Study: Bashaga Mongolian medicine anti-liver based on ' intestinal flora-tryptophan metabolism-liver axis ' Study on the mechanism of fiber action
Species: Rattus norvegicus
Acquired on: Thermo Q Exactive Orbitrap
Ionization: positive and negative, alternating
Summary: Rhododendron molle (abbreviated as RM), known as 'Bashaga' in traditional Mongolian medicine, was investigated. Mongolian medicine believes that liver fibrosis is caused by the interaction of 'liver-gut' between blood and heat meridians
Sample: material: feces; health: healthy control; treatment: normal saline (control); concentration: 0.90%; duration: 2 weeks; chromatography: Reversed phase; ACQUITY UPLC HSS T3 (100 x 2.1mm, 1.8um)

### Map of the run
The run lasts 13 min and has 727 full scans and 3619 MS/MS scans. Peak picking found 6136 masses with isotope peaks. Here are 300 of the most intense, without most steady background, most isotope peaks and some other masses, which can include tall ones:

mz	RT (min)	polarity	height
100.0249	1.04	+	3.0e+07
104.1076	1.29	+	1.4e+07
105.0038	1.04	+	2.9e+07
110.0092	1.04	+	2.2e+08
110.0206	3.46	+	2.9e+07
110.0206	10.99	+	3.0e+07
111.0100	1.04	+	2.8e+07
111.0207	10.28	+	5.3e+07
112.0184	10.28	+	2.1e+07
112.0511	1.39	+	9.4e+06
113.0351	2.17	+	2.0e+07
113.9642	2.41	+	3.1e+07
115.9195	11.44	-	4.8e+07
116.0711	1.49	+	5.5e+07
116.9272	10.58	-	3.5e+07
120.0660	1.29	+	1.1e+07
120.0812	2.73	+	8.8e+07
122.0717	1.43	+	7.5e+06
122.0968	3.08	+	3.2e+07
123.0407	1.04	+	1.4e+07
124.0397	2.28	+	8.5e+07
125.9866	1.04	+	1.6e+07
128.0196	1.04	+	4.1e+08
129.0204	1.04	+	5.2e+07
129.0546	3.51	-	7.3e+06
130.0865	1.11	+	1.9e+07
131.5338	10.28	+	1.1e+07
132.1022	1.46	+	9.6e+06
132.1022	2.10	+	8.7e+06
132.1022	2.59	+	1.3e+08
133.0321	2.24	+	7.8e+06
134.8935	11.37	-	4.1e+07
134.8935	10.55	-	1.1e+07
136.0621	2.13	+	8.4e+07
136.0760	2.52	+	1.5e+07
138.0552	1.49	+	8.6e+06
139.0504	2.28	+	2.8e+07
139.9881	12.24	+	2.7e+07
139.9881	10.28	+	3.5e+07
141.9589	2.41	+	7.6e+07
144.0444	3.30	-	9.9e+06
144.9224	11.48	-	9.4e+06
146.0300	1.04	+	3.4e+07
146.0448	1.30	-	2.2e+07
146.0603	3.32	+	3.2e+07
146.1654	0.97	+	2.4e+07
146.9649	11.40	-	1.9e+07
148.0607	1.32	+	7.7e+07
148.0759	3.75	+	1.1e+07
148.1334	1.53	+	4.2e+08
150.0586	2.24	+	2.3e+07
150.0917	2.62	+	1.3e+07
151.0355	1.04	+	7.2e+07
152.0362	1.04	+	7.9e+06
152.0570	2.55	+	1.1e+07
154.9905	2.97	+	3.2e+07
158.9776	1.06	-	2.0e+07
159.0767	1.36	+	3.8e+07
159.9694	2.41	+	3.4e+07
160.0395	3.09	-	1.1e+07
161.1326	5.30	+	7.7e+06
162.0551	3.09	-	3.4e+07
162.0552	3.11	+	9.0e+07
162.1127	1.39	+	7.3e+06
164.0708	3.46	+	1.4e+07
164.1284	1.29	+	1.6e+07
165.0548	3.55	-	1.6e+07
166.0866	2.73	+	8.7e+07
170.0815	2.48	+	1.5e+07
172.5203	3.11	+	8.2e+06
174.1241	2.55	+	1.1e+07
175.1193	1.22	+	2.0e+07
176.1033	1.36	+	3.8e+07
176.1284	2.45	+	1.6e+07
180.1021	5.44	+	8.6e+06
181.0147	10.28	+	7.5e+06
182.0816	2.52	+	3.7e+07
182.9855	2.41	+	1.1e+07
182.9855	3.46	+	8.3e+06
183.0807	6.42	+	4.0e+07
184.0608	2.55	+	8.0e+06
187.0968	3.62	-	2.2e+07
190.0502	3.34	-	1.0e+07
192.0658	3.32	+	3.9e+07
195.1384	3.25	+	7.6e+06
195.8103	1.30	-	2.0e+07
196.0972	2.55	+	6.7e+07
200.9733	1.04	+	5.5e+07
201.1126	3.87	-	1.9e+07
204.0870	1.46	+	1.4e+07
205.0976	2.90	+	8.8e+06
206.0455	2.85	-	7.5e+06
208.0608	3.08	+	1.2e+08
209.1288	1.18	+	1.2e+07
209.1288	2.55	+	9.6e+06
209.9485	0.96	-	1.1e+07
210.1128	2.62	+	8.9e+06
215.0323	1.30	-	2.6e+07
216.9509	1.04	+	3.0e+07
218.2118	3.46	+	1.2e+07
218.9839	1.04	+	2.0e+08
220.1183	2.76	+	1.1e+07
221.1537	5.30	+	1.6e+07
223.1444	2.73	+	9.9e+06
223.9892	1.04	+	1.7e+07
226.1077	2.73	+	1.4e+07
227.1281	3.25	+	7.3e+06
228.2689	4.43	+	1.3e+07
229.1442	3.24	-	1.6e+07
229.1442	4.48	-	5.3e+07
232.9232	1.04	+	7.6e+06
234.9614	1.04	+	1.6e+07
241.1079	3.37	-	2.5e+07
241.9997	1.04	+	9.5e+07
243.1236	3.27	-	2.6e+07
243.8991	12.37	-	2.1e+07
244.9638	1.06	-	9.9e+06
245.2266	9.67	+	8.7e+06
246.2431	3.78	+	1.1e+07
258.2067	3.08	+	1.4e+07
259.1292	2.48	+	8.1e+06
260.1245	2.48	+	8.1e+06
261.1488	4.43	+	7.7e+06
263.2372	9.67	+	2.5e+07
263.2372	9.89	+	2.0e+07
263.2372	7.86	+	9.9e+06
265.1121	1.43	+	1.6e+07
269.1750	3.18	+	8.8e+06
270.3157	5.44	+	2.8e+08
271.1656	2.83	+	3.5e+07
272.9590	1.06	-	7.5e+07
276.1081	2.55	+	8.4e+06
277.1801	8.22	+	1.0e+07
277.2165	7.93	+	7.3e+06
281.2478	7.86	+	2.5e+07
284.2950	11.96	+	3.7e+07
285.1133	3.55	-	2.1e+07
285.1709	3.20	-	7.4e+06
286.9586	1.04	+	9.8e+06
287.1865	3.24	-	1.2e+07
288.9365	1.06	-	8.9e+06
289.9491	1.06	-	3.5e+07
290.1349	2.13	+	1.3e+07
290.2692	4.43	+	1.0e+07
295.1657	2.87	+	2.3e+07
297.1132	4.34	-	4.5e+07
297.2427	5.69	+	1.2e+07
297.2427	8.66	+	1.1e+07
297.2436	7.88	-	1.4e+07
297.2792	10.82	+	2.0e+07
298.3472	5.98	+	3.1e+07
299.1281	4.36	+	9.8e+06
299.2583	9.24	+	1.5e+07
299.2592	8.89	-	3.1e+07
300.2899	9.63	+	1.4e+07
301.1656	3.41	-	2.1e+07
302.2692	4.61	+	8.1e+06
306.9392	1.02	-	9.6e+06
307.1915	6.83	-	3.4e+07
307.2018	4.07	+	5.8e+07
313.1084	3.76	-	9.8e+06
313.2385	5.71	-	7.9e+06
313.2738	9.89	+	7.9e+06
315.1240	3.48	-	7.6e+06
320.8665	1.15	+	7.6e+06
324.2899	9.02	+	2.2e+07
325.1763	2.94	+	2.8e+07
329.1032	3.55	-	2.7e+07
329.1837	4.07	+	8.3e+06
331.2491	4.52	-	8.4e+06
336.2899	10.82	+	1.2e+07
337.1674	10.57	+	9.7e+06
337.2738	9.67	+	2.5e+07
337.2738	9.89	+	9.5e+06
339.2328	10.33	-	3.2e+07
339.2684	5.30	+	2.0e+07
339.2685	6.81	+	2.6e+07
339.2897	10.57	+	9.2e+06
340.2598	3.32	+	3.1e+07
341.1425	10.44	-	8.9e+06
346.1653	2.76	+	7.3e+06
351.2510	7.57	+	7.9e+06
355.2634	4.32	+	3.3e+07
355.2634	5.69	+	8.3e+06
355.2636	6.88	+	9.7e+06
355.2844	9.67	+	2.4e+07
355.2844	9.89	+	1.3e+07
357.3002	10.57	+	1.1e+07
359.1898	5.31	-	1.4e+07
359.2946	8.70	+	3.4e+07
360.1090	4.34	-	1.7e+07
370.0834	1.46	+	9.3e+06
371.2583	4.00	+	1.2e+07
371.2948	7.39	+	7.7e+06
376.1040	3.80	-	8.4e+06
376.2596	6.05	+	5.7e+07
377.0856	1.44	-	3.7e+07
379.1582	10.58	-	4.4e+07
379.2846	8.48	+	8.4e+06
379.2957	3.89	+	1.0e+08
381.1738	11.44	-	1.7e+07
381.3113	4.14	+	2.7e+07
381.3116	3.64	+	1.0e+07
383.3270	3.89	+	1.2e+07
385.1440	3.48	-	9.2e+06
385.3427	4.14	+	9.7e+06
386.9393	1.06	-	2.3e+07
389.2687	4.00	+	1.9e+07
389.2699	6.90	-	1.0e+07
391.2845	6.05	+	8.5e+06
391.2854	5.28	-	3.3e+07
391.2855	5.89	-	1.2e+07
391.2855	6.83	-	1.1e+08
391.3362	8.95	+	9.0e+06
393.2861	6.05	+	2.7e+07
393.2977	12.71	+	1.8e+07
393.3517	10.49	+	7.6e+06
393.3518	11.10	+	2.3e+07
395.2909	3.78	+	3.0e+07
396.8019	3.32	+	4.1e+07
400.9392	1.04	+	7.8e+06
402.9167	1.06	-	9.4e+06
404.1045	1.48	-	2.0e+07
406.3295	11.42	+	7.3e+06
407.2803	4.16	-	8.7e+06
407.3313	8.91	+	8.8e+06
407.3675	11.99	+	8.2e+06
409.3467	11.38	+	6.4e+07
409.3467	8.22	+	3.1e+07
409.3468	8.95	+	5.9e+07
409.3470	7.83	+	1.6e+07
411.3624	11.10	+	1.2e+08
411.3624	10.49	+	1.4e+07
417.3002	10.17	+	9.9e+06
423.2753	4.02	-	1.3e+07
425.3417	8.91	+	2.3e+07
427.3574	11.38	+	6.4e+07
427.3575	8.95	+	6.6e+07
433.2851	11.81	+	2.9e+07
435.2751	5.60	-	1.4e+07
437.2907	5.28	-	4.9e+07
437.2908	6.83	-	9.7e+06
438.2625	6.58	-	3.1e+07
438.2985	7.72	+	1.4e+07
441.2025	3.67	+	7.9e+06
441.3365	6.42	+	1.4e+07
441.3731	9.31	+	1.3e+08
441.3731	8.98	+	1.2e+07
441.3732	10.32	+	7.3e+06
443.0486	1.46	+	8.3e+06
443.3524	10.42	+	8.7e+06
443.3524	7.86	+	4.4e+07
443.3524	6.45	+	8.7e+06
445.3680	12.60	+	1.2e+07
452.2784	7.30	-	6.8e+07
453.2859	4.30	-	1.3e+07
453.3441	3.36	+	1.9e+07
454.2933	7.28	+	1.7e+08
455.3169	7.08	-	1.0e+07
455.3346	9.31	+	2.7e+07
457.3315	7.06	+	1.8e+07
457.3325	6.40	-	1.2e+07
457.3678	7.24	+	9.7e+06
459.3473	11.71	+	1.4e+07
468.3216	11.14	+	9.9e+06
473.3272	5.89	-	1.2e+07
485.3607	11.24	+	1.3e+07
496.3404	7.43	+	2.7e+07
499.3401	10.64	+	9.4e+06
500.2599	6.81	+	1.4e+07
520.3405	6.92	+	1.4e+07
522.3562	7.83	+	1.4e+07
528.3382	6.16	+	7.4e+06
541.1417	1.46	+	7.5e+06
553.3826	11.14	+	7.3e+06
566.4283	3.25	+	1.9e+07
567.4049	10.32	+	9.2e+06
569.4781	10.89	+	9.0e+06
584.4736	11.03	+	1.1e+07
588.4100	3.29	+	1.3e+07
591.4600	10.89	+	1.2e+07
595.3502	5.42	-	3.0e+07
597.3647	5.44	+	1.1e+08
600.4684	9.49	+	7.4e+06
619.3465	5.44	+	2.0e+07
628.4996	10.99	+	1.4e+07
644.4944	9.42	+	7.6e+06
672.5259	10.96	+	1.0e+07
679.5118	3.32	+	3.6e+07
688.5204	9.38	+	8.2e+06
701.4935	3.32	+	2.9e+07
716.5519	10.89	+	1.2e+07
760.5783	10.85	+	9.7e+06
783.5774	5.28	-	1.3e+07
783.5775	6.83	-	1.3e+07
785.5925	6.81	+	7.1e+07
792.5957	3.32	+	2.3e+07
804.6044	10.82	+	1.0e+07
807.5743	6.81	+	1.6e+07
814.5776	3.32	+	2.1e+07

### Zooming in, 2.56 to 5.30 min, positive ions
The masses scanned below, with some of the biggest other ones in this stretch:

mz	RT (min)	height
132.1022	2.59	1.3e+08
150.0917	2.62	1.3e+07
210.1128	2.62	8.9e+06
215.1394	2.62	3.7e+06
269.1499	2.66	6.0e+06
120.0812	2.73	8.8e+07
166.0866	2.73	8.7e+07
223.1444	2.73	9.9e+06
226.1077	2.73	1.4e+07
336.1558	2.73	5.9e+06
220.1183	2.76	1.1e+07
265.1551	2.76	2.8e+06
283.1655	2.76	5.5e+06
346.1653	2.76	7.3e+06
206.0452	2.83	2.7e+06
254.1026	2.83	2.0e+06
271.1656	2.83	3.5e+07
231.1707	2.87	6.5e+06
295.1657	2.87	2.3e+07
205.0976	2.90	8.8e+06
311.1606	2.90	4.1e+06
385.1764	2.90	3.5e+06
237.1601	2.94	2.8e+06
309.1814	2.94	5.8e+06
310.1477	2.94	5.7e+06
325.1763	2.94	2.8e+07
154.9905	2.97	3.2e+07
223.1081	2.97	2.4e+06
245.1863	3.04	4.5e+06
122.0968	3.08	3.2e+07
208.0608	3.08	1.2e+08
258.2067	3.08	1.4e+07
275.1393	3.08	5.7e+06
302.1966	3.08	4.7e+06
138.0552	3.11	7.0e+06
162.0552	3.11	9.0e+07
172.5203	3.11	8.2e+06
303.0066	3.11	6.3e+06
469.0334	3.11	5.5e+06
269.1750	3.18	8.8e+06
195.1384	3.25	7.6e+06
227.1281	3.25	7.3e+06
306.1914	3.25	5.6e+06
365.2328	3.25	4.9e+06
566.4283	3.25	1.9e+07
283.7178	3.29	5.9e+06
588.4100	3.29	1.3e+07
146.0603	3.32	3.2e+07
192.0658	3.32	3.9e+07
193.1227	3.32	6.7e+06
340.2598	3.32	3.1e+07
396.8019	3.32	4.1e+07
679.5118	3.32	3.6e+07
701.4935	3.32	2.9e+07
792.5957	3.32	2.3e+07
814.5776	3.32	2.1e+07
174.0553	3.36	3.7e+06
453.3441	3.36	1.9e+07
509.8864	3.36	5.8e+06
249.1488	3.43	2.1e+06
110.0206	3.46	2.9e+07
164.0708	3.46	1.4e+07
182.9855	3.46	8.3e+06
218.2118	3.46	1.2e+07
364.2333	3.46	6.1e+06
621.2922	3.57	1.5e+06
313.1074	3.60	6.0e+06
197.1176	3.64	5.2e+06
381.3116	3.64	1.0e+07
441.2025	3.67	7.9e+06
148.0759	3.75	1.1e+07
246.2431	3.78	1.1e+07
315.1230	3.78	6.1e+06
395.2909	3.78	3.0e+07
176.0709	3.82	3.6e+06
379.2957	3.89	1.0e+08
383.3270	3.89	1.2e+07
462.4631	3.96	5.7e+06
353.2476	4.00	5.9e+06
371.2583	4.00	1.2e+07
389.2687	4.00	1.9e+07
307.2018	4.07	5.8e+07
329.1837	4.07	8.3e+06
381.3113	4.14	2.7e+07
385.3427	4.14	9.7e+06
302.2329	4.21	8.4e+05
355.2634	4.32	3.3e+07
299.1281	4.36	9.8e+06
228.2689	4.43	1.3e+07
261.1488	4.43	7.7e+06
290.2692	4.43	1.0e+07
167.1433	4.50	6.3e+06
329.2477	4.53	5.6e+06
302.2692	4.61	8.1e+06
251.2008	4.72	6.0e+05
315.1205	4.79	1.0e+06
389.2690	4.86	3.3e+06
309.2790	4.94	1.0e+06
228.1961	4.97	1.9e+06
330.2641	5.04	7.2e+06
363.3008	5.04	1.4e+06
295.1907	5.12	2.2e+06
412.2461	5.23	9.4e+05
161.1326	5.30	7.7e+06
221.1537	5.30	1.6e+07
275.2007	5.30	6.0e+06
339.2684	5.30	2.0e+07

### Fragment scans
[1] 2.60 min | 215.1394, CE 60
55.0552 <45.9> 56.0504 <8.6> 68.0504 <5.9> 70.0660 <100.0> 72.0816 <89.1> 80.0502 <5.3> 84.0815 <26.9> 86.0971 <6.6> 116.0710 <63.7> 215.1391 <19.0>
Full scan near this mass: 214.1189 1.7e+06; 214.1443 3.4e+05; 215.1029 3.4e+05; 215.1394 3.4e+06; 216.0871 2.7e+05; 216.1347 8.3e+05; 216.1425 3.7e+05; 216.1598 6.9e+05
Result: C10H18N2O3, [M+H]+: Valylproline or an isomer (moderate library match). C(N)(C(=O)N1CCCC1C(=O)O)C(C)C The spectrum does not separate it from H-Pro-Val-OH (CC(C)C(NC(=O)C1CCCN1)C(=O)O).
Peak assignments:
  55.0552: C4H7+
  70.0660: C4H8N+
  72.0816: C4H10N+
  84.0815: C5H10N+
  86.0971: C5H12N+
  116.0710: C5H10NO2+ loss of C5H9NO
  215.1391: precursor

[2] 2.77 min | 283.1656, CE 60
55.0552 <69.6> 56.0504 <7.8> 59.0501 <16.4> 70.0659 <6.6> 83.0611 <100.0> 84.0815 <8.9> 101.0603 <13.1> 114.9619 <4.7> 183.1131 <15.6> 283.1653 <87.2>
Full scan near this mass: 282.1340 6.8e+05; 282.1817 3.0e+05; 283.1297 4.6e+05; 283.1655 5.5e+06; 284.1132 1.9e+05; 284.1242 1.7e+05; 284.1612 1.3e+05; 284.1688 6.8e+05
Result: The ion is C14H23N2O4+. This ion alone may not settle the call. Estimated probability 0.95.
Peak assignments:
  55.0552: C4H7+
  56.0504: C3H6N+
  59.0501: C3H7O+
  70.0659: C4H8N+
  83.0611: C4H7N2+
  84.0815: C5H10N+
  101.0603: C5H9O2+
  183.1131: C9H15N2O2+
  283.1653: precursor

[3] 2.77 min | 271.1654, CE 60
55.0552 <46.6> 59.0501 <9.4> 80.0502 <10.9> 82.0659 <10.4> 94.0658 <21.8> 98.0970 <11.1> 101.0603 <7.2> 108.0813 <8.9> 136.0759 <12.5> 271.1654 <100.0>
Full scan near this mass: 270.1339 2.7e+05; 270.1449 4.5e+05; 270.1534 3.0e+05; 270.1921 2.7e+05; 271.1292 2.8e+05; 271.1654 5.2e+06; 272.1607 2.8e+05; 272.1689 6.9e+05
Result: Ion formula probably C13H23N2O4+. Estimated probability 0.55.
Peak assignments:
  55.0552: C4H7+
  59.0501: C3H7O+
  80.0502: C5H6N+
  82.0659: C5H8N+
  94.0658: C6H8N+
  98.0970: C6H12N+
  101.0603: C5H9O2+
  108.0813: C7H10N+
  136.0759: C8H10NO+
  271.1654: precursor
Possible structures for C13H22N2O4 [M+H]+ (probability):
  0.20 O=C(O)CCCCN=CCC=NCCCCC(=O)O (in silico)
  0.80 other

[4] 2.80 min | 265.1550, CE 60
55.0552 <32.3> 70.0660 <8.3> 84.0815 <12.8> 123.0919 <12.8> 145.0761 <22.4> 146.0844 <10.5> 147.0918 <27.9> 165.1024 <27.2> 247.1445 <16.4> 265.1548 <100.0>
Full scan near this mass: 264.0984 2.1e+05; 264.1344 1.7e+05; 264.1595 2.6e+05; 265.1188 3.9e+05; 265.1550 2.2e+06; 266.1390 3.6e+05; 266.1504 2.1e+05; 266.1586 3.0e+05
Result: [M+H]+ of C14H20N2O3; probably Valylphenylalanine, CC(C)C(N)C(=O)NC(Cc1ccccc1)C(=O)O or a near isomer. A better scan would help confirm this. Estimated probability 0.71.
Peak assignments:
  55.0552: C4H7+
  70.0660: C4H8N+
  84.0815: C5H10N+
  123.0919: C7H11N2+
  145.0761: C9H9N2+
  146.0844: C9H10N2+•
  147.0918: C9H11N2+
  165.1024: C9H13N2O+
  247.1445: C14H19N2O2+ loss of H2O
  265.1548: precursor

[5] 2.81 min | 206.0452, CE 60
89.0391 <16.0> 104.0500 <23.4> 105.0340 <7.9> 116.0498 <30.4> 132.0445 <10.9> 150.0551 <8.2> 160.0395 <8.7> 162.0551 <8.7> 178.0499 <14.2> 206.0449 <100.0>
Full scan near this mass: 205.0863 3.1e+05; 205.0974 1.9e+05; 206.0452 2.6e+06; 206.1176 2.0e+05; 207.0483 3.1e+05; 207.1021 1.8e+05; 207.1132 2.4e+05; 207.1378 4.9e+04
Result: The ion is C10H8NO4+. Estimated probability 0.99.
Peak assignments:
  89.0391: C7H5+
  104.0500: C7H6N+
  105.0340: C7H5O+
  116.0498: C8H6N+ loss of C2H2O4
  132.0445: C8H6NO+ loss of C2H2O3
  150.0551: C8H8NO2+ loss of C2O2
  160.0395: C9H6NO2+ loss of CH2O2
  162.0551: C9H8NO2+ loss of CO2
  178.0499: C9H8NO3+ loss of CO
  206.0449: precursor

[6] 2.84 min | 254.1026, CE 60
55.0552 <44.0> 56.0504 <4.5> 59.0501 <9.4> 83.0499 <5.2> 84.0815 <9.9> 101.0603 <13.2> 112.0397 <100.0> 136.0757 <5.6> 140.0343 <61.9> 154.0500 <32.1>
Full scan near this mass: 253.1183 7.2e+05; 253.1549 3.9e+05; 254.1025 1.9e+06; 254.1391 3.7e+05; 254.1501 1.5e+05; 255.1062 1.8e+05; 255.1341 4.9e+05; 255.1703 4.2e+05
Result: The ion is C12H16NO5+. Estimated probability 0.99.
Peak assignments:
  55.0552: C4H7+
  56.0504: C3H6N+
  59.0501: C3H7O+
  83.0499: C5H7O+
  84.0815: C5H10N+
  101.0603: C5H9O2+
  112.0397: C5H6NO2+
  136.0757: C8H10NO+
  140.0343: C6H6NO3+
  154.0500: C7H8NO3+

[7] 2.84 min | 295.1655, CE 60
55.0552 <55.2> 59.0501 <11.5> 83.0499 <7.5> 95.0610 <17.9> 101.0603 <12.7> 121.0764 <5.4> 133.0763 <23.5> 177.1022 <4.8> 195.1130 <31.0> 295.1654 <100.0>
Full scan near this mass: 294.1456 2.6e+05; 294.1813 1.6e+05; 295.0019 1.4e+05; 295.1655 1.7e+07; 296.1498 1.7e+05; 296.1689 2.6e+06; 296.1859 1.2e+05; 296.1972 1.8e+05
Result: [M+H]+ of C15H22N2O4; a weak lead is H-Tyr-Leu-OH, CC(C)CC(NC(=O)C(N)Cc1ccc(O)cc1)C(=O)O or something close to it. The call may need more than this one scan. Estimated probability 0.61.
Peak assignments:
  55.0552: C4H7+
  59.0501: C3H7O+
  83.0499: C5H7O+
  95.0610: C5H7N2+
  101.0603: C5H9O2+
  121.0764: C7H9N2+
  133.0763: C8H9N2+
  177.1022: C10H13N2O+
  195.1130: C10H15N2O2+
  295.1654: precursor

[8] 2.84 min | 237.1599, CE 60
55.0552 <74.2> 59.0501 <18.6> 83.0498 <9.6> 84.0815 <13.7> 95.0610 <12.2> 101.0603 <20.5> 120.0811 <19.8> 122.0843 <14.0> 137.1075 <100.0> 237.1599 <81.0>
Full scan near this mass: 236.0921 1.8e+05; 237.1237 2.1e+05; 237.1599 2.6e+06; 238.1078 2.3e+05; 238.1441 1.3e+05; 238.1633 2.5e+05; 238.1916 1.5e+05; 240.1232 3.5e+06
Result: Ion formula probably C13H21N2O2+. Estimated probability 0.69.
Peak assignments:
  55.0552: C4H7+
  59.0501: C3H7O+
  83.0498: C5H7O+
  84.0815: C5H10N+
  95.0610: C5H7N2+
  101.0603: C5H9O2+
  120.0811: C8H10N+
  122.0843: C7H10N2+•
  137.1075: C8H13N2+
  237.1599: precursor

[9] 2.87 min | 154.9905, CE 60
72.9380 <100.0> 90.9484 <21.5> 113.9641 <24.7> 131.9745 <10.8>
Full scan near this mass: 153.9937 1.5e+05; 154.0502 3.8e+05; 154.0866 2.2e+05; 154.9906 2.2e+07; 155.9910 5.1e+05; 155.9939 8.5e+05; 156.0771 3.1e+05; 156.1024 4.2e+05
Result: Likely inorganic or metal-containing ion. Estimated probability 0.80.

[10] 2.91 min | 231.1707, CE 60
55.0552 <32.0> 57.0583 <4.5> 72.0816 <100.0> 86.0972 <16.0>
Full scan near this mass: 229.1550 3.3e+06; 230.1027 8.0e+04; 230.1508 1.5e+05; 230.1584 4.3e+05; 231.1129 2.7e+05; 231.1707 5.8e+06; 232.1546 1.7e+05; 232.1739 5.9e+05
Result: [M+H]+ of C11H22N2O3; a weak lead is Valylleucine, CC(C)CC(NC(=O)C(N)C(C)C)C(=O)O or something close to it. Estimated probability 0.60. Likely class: Carboxylic acids and derivatives.
Peak assignments:
  55.0552: C4H7+
  72.0816: C4H10N+
  86.0972: C5H12N+

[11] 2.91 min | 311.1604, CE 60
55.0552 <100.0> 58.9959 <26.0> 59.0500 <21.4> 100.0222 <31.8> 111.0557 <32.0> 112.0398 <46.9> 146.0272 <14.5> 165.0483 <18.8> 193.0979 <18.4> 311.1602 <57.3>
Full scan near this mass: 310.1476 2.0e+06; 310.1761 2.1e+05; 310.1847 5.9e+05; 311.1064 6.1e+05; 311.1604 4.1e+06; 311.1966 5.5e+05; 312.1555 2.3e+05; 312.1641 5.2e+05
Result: Ion C15H23N2O5+, likely [M+H]+ of C15H22N2O5; structure open. A better scan would help confirm this. Estimated probability 0.76.
Peak assignments:
  55.0552: C4H7+
  59.0500: C3H7O+
  111.0557: C5H7N2O+
  112.0398: C5H6NO2+
  193.0979: C10H13N2O2+
  311.1602: precursor
Possible structures for C15H22N2O5 [M+H]+ (probability):
  0.27 5-[[3-(4-carboxybutoxy)-2-pyridinyl]amino]pentanoic acid, O=C(O)CCCCNc1ncccc1OCCCCC(=O)O
  0.03 O=C(O)CCCCN(CCCCC(=O)O)c1ncccc1O (in silico)
  0.70 other

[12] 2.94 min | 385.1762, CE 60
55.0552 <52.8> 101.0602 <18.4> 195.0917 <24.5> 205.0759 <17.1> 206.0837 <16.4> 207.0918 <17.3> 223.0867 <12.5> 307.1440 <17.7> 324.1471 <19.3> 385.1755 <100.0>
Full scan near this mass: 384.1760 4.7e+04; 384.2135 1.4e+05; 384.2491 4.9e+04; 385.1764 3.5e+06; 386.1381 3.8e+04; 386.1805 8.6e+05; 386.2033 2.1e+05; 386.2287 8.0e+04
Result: By mass alone: 101.0602 C5H9O2+.

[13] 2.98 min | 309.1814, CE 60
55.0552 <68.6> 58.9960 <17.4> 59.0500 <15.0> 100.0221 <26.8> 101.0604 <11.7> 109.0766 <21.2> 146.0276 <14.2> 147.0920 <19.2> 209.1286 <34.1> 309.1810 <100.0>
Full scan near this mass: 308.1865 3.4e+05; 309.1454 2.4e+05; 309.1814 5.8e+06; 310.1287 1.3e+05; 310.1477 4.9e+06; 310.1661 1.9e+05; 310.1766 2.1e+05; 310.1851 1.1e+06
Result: Ion formula probably C16H25N2O4+. The call may need more than this one scan. Estimated probability 0.61.
Peak assignments:
  55.0552: C4H7+
  59.0500: C3H7O+
  101.0604: C5H9O2+
  109.0766: C6H9N2+
  147.0920: C9H11N2+
  309.1810: precursor
Possible structures for C16H24N2O4 [M+H]+ (probability):
  0.10 CC(=O)NC(C(=O)NC(CO)Cc1ccc(O)cc1)C(C)C (in silico)
  0.90 other

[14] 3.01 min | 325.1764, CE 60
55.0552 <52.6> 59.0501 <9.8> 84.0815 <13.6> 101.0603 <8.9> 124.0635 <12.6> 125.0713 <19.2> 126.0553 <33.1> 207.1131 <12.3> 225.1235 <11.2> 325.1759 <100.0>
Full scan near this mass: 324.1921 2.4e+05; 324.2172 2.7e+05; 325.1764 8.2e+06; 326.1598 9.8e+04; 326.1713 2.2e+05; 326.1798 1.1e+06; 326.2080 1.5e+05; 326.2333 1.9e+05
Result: By mass alone: 126.0553 C6H8NO2+, 125.0713 C6H9N2O+, 101.0603 C5H9O2+, 84.0815 C5H10N+. Commonly read as 84.0815 (lysine or pipecolate immonium), though other structures fit.

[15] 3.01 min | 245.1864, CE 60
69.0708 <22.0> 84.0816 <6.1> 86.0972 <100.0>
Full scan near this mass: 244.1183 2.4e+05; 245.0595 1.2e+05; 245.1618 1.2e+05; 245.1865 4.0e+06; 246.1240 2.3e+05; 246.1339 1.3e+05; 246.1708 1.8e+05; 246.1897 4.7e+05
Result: [M+H]+ of C12H24N2O3; a weak lead is H-Leu-Ile-OH, CCC(C)C(NC(=O)C(N)CC(C)C)C(=O)O or something close to it. Estimated probability 0.56.
Peak assignments:
  69.0708: C5H9+
  84.0816: C5H10N+
  86.0972: C5H12N+

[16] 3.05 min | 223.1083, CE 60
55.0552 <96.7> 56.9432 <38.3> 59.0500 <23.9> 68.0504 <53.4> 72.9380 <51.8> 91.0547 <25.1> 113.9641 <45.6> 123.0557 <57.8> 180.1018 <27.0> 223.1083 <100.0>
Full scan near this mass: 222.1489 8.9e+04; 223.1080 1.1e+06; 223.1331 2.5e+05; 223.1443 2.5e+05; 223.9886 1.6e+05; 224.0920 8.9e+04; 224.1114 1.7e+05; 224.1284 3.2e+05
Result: Ion formula probably C11H15N2O3+. This ion alone may not settle the call. Estimated probability 0.83.
Peak assignments:
  55.0552: C4H7+
  59.0500: C3H7O+
  68.0504: C4H6N+
  91.0547: C7H7+
  123.0557: C6H7N2O+
  223.1083: precursor

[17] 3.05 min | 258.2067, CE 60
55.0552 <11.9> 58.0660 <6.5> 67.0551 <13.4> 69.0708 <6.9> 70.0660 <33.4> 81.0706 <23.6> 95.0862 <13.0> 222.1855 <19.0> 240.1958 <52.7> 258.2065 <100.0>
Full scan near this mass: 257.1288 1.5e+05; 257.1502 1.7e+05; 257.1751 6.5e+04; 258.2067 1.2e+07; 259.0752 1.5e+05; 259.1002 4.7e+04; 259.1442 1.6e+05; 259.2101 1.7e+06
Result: Ion C14H28NO3+, likely [M+H]+ of C14H27NO3; structure open. Estimated probability 0.98.
Peak assignments:
  55.0552: C4H7+
  58.0660: C3H8N+
  67.0551: C5H7+
  69.0708: C5H9+
  70.0660: C4H8N+
  81.0706: C6H9+
  95.0862: C7H11+
  222.1855: C14H24NO+ loss of 2 H2O
  258.2065: precursor
Possible structures for C14H27NO3 [M+H]+ (probability):
  0.46 CC1NC(CCCCCCCC(=O)O)CCC1O
  0.54 other

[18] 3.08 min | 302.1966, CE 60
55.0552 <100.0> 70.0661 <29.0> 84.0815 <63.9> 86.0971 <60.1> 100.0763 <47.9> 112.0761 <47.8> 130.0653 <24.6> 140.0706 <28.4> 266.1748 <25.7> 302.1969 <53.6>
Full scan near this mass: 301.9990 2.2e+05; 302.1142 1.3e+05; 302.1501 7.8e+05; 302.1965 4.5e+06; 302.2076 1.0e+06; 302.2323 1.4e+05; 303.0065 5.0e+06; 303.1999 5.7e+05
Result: Ion C15H28NO5+, likely [M+H]+ of C15H27NO5; structure open. Estimated probability 0.82.
Peak assignments:
  55.0552: C4H7+
  70.0661: C4H8N+
  84.0815: C5H10N+
  86.0971: C5H12N+
  100.0763: C5H10NO+
  112.0761: C6H10NO+
  130.0653: C9H8N+
  140.0706: C7H10NO2+
  302.1969: precursor

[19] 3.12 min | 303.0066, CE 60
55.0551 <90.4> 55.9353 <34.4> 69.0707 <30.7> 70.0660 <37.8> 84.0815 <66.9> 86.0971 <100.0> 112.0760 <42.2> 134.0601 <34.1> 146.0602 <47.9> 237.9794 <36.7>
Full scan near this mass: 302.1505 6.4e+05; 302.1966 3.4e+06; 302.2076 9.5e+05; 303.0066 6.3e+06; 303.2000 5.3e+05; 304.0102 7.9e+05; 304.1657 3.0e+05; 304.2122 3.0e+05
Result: By mass alone: 86.0971 C5H12N+, 84.0815 C5H10N+, 70.0660 C4H8N+, 69.0707 C5H9+. Commonly read as 86.0971 (leucine or isoleucine immonium), 84.0815 (lysine or pipecolate immonium), 70.0660 (proline immonium), though other structures fit.

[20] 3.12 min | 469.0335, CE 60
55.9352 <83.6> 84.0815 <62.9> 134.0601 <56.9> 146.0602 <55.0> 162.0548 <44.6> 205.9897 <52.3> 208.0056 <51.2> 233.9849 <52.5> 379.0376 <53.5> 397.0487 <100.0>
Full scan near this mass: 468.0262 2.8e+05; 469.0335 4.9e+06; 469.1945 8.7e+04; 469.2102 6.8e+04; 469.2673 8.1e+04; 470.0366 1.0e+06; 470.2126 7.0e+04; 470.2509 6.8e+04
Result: By mass alone: 84.0815 C5H10N+. Commonly read as 84.0815 (lysine or pipecolate immonium), though other structures fit.

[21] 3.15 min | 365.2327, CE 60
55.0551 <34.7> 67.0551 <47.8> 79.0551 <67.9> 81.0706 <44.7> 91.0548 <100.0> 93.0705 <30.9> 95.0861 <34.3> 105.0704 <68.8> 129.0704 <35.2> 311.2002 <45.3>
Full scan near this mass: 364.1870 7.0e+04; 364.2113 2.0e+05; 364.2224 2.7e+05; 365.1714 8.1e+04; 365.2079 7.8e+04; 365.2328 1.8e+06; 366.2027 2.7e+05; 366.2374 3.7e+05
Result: By mass alone: 129.0704 C10H9+, 105.0704 C8H9+, 95.0861 C7H11+, 93.0705 C7H9+, 91.0548 C7H7+, 81.0706 C6H9+, 79.0551 C6H7+, 67.0551 C5H7+. Commonly read as 91.0548 (benzyl or tropylium), though other structures fit.

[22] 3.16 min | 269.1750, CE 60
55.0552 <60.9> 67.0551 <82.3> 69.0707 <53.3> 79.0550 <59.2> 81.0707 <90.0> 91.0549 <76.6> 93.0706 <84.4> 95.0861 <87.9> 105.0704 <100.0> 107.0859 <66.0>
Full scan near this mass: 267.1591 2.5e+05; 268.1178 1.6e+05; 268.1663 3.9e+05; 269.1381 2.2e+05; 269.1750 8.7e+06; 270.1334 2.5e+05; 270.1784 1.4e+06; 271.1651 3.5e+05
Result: The ion is C15H25O4+. Estimated probability 1.00.
Peak assignments:
  55.0552: C4H7+
  67.0551: C5H7+
  69.0707: C5H9+
  79.0550: C6H7+
  81.0707: C6H9+
  91.0549: C7H7+
  93.0706: C7H9+
  95.0861: C7H11+
  105.0704: C8H9+
  107.0859: C8H11+

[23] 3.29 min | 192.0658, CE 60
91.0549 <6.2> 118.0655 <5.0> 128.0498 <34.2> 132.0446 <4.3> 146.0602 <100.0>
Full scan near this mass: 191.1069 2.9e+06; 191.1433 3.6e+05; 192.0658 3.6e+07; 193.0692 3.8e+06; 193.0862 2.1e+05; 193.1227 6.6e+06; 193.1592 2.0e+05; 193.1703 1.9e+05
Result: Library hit: (2-oxo-2,3-dihydro-1H-indol-3-yl)acetic acid; C10H9NO3; [M+H]+; C(C(=O)O)C1C(=O)Nc2ccccc21. Alternative with the same formula: 2-oxo-1,2,3,4-tetrahydroquinoline-4-carboxylic acid (O=C1CC(C(=O)O)c2ccccc2N1).
Peak assignments:
  91.0549: C7H7+
  118.0655: C8H8N+ loss of C2H2O3
  128.0498: C9H6N+ loss of CH2O2 + H2O
  132.0446: C8H6NO+ loss of C2H4O2
  146.0602: C9H8NO+ loss of CH2O2

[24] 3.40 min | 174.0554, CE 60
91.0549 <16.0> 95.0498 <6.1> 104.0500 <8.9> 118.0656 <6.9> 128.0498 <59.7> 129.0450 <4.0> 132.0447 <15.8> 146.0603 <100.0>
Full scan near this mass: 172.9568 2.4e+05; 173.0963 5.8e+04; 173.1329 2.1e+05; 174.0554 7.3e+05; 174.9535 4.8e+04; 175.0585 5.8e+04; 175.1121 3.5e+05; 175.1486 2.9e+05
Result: Comes out with scan 23, and together they fit one molecule, C10H9NO3, as [M+H]+ there and [M+H-H2O]+ here. So this ion is probably C10H8NO2+.
Peak assignments:
  91.0549: C7H7+ loss of C3HNO2
  104.0500: C7H6N+ loss of C3H2O2
  118.0656: C8H8N+ loss of C2O2
  128.0498: C9H6N+ loss of CH2O2
  132.0447: C8H6NO+ loss of C2H2O
  146.0603: C9H8NO+ loss of CO

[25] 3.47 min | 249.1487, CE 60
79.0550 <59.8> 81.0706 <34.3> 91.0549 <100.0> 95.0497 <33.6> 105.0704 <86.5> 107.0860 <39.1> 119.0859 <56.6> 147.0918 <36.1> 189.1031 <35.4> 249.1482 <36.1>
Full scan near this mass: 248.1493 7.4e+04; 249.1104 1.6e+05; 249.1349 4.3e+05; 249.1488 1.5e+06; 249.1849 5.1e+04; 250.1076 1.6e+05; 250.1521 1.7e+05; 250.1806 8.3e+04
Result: Tentative: Rupestonic acid (C15H20O3, [M+H]+), C=C(C(=O)O)C1CCC(C)C2CC(=O)C(C)=C2C1, or a close isomer.
Peak assignments:
  79.0550: C6H7+
  81.0706: C6H9+
  91.0549: C7H7+
  95.0497: C6H7O+
  105.0704: C8H9+
  107.0860: C8H11+
  119.0859: C9H11+
  249.1482: precursor

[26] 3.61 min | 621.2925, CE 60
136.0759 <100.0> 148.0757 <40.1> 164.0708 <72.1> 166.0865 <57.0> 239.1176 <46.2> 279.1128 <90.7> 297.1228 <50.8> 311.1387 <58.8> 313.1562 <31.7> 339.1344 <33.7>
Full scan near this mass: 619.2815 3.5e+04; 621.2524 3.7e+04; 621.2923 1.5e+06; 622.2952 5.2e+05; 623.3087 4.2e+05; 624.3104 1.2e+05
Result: Ion formula probably C33H41N4O8+. Estimated probability 0.71.
Peak assignments:
  136.0759: C8H10NO+
  148.0757: C9H10NO+
  164.0708: C9H10NO2+
  166.0865: C9H12NO2+
  297.1228: C14H19NO6+•
  311.1387: C15H21NO6+•
  313.1562: C18H21N2O3+

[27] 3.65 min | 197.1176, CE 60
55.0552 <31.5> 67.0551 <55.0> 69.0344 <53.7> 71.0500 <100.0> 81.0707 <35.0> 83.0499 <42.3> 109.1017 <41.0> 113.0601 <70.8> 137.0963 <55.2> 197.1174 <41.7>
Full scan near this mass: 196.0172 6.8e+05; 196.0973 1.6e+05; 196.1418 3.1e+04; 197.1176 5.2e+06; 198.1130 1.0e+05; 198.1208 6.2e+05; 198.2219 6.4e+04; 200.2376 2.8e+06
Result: Ion C11H17O3+, likely [M+H]+ of C11H16O3; structure open. Estimated probability 0.83.
Peak assignments:
  55.0552: C4H7+
  67.0551: C5H7+
  69.0344: C4H5O+
  71.0500: C4H7O+
  81.0707: C6H9+
  83.0499: C5H7O+
  109.1017: C8H13+ loss of C3H4O3
  113.0601: C6H9O2+ loss of C5H8O
  137.0963: C9H13O+ loss of C2H4O2
  197.1174: precursor

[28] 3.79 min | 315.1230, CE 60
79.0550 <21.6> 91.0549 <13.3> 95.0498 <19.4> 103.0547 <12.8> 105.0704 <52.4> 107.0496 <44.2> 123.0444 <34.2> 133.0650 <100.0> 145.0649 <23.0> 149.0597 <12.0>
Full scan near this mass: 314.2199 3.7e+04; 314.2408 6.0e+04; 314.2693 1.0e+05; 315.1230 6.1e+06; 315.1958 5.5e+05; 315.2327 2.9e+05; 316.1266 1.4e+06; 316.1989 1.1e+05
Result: Ion C18H19O5+, likely [M+H]+ of C18H18O5; structure open. Estimated probability 0.81.
Peak assignments:
  79.0550: C6H7+
  91.0549: C7H7+
  95.0498: C6H7O+
  103.0547: C8H7+
  105.0704: C8H9+
  107.0496: C7H7O+
  123.0444: C7H7O2+
  133.0650: C9H9O+
  145.0649: C10H9O+
  149.0597: C9H9O2+
Possible structures for C18H18O5 [M+H]+ (probability):
  0.15 5-Hydroxyenterolactone, O=C1OCC(Cc2cccc(O)c2)C1Cc1cc(O)cc(O)c1
  0.05 O=C1OCC(C(O)c2cccc(O)c2)C1Cc1cccc(O)c1
  0.04 6-Hydroxyenterolactone, O=C1OCC(Cc2cccc(O)c2)C1Cc1cc(O)ccc1O
  0.03 2-Hydroxyenterolactone, O=C1OCC(Cc2cccc(O)c2)C1Cc1cccc(O)c1O
  0.73 other

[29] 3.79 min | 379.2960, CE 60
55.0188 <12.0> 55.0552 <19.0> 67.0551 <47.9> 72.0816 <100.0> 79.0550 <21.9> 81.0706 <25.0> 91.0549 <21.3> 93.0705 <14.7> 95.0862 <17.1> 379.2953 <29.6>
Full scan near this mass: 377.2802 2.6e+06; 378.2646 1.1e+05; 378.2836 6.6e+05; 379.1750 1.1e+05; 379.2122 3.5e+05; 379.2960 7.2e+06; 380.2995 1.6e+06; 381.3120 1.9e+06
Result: The ion is C22H39N2O3+. Estimated probability 0.99.
Peak assignments:
  55.0188: C3H3O+
  55.0552: C4H7+
  67.0551: C5H7+
  72.0816: C4H10N+
  79.0550: C6H7+
  81.0706: C6H9+
  91.0549: C7H7+
  93.0705: C7H9+
  95.0862: C7H11+
  379.2953: precursor

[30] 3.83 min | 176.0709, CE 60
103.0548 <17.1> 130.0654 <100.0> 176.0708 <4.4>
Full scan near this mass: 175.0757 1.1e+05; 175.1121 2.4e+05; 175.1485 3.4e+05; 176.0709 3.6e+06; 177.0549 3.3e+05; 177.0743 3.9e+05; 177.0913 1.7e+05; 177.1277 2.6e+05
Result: Neutral formula C10H9NO2 ([M+H]+); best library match Indole-3-acetic acid, SMILES O=C(O)Cc1c[nH]c2ccccc12.
Peak assignments:
  103.0548: C8H7+ loss of C2H3NO2
  130.0654: C9H8N+ indolylmethyl (quinolinium)
  176.0708: precursor

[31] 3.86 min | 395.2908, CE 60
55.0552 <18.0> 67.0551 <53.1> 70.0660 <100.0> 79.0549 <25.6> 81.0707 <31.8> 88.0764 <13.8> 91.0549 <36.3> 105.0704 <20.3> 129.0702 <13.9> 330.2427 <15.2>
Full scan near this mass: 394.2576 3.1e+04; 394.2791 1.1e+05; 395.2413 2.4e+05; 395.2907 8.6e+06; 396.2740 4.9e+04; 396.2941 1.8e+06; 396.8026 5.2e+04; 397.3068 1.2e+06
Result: Ion formula probably C22H39N2O4+. Estimated probability 0.69.
Peak assignments:
  55.0552: C4H7+
  67.0551: C5H7+
  70.0660: C4H8N+
  79.0549: C6H7+
  81.0707: C6H9+
  88.0764: C4H10NO+
  91.0549: C7H7+
  105.0704: C8H9+
  129.0702: C10H9+

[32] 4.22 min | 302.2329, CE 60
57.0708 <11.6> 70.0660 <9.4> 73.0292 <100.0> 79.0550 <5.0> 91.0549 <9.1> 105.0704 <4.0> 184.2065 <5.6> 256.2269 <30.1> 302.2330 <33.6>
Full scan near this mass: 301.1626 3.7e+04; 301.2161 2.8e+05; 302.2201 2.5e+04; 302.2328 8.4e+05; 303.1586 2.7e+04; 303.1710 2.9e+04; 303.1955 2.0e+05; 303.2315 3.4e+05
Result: The ion is C16H32NO4+. Estimated probability 0.97.
Peak assignments:
  57.0708: C4H9+
  70.0660: C4H8N+
  73.0292: C3H5O2+
  79.0550: C6H7+
  91.0549: C7H7+
  105.0704: C8H9+
  184.2065: C12H26N+
  302.2330: precursor

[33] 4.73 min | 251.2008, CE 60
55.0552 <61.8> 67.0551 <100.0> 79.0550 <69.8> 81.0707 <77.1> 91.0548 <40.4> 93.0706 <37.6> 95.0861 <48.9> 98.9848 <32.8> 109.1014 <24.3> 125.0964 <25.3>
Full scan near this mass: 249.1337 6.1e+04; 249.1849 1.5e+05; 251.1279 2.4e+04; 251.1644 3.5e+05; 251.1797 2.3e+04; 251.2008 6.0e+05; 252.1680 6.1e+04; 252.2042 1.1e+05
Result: The ion is C16H27O2+. Estimated probability 1.00.
Peak assignments:
  55.0552: C4H7+
  67.0551: C5H7+
  79.0550: C6H7+
  81.0707: C6H9+
  91.0548: C7H7+
  93.0706: C7H9+
  95.0861: C7H11+
  109.1014: C8H13+
  125.0964: C8H13O+

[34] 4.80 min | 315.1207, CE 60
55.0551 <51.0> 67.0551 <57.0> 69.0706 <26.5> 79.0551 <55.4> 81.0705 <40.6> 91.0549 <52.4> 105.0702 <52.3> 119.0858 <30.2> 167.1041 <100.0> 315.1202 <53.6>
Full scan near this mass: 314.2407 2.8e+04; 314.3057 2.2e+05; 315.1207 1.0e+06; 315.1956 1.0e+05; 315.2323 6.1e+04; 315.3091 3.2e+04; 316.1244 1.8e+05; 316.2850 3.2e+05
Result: By mass alone: 119.0858 C9H11+, 105.0702 C8H9+, 91.0549 C7H7+, 81.0705 C6H9+, 79.0551 C6H7+, 69.0706 C5H9+, 67.0551 C5H7+. Commonly read as 91.0549 (benzyl or tropylium), though other structures fit.

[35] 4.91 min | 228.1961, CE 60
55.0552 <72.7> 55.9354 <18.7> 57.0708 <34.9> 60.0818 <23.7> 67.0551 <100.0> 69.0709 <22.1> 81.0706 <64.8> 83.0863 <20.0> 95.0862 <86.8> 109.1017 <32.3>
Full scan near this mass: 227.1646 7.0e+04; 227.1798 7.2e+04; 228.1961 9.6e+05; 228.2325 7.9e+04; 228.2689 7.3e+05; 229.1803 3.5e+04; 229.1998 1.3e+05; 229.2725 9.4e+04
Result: The ion is C13H26NO2+. Estimated probability 1.00.
Peak assignments:
  55.0552: C4H7+
  57.0708: C4H9+
  60.0818: C3H10N+
  67.0551: C5H7+
  69.0709: C5H9+
  81.0706: C6H9+
  83.0863: C6H11+
  95.0862: C7H11+
  109.1017: C8H13+
Possible structures for C13H25NO2 [M+H]+ (probability):
  0.23 13-aminotridec-8-enoic acid, NCCCCC=CCCCCCCC(=O)O
  0.17 12-oxotridecanamide, CC(=O)CCCCCCCCCCC(N)=O
  0.60 other

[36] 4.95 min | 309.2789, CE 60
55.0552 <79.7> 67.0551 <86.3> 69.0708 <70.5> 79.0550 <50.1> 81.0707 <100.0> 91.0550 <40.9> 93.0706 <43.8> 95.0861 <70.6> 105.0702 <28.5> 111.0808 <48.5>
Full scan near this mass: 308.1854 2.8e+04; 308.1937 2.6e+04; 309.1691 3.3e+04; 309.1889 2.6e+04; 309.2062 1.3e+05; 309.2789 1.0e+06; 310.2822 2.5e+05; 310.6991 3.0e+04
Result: The ion is C20H37O2+. Estimated probability 1.00.
Peak assignments:
  55.0552: C4H7+
  67.0551: C5H7+
  69.0708: C5H9+
  79.0550: C6H7+
  81.0707: C6H9+
  91.0550: C7H7+
  93.0706: C7H9+
  95.0861: C7H11+
  105.0702: C8H9+
  111.0808: C7H11O+

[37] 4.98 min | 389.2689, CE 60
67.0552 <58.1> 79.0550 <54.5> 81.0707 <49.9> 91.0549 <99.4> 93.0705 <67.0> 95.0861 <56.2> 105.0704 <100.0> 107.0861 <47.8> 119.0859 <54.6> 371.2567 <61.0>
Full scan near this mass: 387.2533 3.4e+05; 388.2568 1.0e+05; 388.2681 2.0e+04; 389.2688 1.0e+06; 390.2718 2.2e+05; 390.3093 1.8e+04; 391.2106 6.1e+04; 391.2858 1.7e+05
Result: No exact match. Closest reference: Resibufogenin, CC12CCC(O)CC1CCC1C2CCC2(C)C(c3ccc(=O)oc3)CC3OC312 ([M+H]+ 385.2373), shifted by +4.0313 (+H4). Likely C24H36O4, observed as [M+H]+. Treat the relationship as a lead only.
Peak assignments:
  67.0552: C5H7+
  79.0550: C6H7+
  81.0707: C6H9+
  91.0549: C7H7+
  93.0705: C7H9+
  95.0861: C7H11+
  105.0704: C8H9+
  107.0861: C8H11+
  119.0859: C9H11+

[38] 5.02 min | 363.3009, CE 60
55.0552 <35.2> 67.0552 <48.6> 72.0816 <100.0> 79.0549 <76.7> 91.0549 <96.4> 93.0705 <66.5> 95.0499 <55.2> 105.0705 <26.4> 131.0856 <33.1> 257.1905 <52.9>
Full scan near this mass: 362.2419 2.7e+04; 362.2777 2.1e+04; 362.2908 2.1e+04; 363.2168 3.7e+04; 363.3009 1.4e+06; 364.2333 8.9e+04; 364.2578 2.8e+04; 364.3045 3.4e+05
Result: Candidate ion formulas, none certain: C22H39N2O2+ 0.88. If right, neutral C22H38N2O2, [M+H]+. Assuming C22H39N2O2+: fragments: 131.0856 C10H11+, 105.0705 C8H9+, 95.0499 C6H7O+, 93.0705 C7H9+, 91.0549 C7H7+, 79.0549 C6H7+, 72.0816 C4H10N+, 67.0552 C5H7+, 55.0552 C4H7+.

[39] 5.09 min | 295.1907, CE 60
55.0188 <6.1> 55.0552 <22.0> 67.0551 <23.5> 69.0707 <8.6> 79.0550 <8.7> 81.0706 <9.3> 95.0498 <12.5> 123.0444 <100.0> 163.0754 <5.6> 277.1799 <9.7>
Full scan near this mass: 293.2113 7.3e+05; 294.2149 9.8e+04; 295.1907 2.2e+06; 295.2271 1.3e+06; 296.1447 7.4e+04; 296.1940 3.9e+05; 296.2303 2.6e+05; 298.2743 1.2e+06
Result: Ion C17H27O4+, likely [M+H]+ of C17H26O4; structure open. Estimated probability 0.95.
Peak assignments:
  55.0188: C3H3O+
  55.0552: C4H7+
  67.0551: C5H7+
  69.0707: C5H9+
  79.0550: C6H7+
  81.0706: C6H9+
  95.0498: C6H7O+
  123.0444: C7H7O2+
  163.0754: C10H11O2+
Possible structures for C17H26O4 [M+H]+ (probability):
  0.12 O=C(O)CCCCCCCCCCc1cc(O)cc(O)c1 (in silico)
  0.04 11-(3,4-dihydroxyphenyl)undecanoic acid, O=C(O)CCCCCCCCCCc1ccc(O)c(O)c1
  0.03 1-(3,5-dihydroxyphenyl)nonan-2-yl acetate, CCCCCCCC(Cc1cc(O)cc(O)c1)OC(C)=O
  0.81 other

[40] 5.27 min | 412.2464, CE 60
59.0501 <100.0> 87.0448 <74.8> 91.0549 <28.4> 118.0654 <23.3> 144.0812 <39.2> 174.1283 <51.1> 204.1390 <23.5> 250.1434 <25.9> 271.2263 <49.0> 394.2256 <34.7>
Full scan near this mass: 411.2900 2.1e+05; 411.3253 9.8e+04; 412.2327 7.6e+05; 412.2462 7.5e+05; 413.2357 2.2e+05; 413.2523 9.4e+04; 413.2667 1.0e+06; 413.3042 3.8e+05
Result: Ion formula probably C18H39NO7P+. The call may need more than this one scan. Estimated probability 0.63. The spectrum may be mixed.
Peak assignments:
  59.0501: C3H7O+
  87.0448: C4H7O2+
  91.0549: C7H7+
  118.0654: C8H8N+
  144.0812: C10H10N+
  174.1283: C12H16N+
  204.1390: C13H18NO+

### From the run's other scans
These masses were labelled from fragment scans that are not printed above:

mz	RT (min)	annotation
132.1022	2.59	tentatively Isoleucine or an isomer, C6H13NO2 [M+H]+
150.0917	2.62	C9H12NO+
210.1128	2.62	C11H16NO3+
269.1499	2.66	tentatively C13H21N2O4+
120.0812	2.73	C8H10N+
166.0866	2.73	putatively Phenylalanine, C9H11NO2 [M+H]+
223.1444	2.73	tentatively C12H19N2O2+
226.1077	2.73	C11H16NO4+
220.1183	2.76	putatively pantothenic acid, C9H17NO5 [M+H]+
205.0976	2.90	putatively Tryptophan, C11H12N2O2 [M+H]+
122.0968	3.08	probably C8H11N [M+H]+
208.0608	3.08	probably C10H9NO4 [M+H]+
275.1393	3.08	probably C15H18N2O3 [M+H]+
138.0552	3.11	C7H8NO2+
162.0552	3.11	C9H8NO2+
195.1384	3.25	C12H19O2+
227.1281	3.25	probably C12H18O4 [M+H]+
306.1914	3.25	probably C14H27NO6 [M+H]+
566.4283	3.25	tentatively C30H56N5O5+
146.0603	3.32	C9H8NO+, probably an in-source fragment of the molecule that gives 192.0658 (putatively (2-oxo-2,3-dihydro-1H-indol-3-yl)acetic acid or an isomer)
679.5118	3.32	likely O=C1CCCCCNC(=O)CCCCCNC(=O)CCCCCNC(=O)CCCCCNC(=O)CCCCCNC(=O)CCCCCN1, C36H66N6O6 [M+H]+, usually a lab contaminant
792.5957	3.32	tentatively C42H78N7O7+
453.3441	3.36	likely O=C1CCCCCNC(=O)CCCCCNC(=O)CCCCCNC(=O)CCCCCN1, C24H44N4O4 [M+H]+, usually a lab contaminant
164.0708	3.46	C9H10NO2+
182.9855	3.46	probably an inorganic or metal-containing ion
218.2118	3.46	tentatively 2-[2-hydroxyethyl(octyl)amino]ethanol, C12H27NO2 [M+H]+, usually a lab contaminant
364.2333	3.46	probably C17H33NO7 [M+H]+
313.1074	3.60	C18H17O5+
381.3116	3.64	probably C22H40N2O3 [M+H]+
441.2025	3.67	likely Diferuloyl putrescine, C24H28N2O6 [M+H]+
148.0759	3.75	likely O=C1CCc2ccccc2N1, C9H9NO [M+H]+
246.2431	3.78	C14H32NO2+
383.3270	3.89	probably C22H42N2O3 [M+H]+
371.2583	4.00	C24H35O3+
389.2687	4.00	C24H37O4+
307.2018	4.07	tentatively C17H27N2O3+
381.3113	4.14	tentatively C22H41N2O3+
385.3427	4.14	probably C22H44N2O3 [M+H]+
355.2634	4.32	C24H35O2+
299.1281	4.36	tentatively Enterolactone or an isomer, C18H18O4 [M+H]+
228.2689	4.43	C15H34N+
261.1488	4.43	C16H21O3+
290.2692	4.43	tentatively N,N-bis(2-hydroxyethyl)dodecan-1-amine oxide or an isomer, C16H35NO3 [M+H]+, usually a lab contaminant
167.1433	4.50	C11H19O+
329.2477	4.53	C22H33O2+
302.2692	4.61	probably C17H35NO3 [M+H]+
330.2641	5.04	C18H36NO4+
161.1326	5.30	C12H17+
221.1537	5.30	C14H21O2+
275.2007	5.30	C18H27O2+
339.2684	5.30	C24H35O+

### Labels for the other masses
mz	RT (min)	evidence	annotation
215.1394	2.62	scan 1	tentatively Valylproline or an isomer, C10H18N2O3 [M+H]+
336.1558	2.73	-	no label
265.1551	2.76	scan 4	likely Valylphenylalanine or an isomer, C14H20N2O3 [M+H]+
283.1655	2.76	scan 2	probably C14H23N2O4+
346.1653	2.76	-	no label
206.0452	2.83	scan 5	C10H8NO4+
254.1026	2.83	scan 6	C12H16NO5+
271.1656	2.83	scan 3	tentatively C13H23N2O4+
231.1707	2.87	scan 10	tentatively Valylleucine or an isomer, C11H22N2O3 [M+H]+
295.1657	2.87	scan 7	tentatively H-Tyr-Leu-OH or an isomer, C15H22N2O4 [M+H]+
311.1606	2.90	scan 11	probably C15H22N2O5 [M+H]+
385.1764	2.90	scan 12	no label
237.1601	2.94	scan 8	tentatively C13H21N2O2+
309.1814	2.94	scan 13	tentatively C16H25N2O4+
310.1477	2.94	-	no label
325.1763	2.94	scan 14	no label
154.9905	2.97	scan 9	probably an inorganic or metal-containing ion
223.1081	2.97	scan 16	tentatively C11H15N2O3+
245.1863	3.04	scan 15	tentatively H-Leu-Ile-OH or an isomer, C12H24N2O3 [M+H]+
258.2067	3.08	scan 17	probably C14H27NO3 [M+H]+
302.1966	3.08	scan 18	probably C15H27NO5 [M+H]+
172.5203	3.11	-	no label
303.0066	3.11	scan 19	no label
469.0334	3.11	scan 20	no label
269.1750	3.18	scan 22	C15H25O4+
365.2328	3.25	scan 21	no label
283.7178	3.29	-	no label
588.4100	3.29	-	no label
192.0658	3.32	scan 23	putatively (2-oxo-2,3-dihydro-1H-indol-3-yl)acetic acid or an isomer, C10H9NO3 [M+H]+
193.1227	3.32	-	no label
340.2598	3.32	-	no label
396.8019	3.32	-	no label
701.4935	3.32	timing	probably [M+Na]+ of the molecule that gives 679.5118 (C36H66N6O6), usually a lab contaminant
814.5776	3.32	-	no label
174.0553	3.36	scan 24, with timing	probably [M+H-H2O]+ of the molecule that gives 192.0658 (putatively (2-oxo-2,3-dihydro-1H-indol-3-yl)acetic acid or an isomer)
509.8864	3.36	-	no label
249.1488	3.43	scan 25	tentatively Rupestonic acid or an isomer, C15H20O3 [M+H]+
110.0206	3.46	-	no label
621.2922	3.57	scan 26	tentatively C33H41N4O8+
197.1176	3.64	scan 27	probably C11H16O3 [M+H]+
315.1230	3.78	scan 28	probably C18H18O5 [M+H]+
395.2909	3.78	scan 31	tentatively C22H39N2O4+
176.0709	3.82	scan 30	putatively Indole-3-acetic acid, C10H9NO2 [M+H]+
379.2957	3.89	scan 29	C22H39N2O3+
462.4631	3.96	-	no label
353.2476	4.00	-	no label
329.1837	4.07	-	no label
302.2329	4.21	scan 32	C16H32NO4+
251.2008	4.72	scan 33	C16H27O2+
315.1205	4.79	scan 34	no label
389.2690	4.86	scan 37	probably C24H36O4 [M+H]+
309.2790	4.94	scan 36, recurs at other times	C20H37O2+ (perhaps background, or a peak's tail)
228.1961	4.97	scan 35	C13H26NO2+
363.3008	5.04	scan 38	no label
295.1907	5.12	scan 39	probably C17H26O4 [M+H]+
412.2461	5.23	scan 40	tentatively C18H39NO7P+ (the spectrum may be mixed)

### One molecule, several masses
- At 3.32 min, 3 masses probably come from one molecule, putatively (2-oxo-2,3-dihydro-1H-indol-3-yl)acetic acid or an isomer (C10H9NO3): 192.0658 [M+H]+, 174.0553 [M+H-H2O]+ and 146.0603 fragment.
- At 3.32 min, 2 masses probably come from one molecule, likely O=C1CCCCCNC(=O)CCCCCNC(=O)CCCCCNC(=O)CCCCCNC(=O)CCCCCNC(=O)CCCCCN1 (C36H66N6O6), usually a lab contaminant: 679.5118 [M+H]+ and 701.4935 [M+Na]+.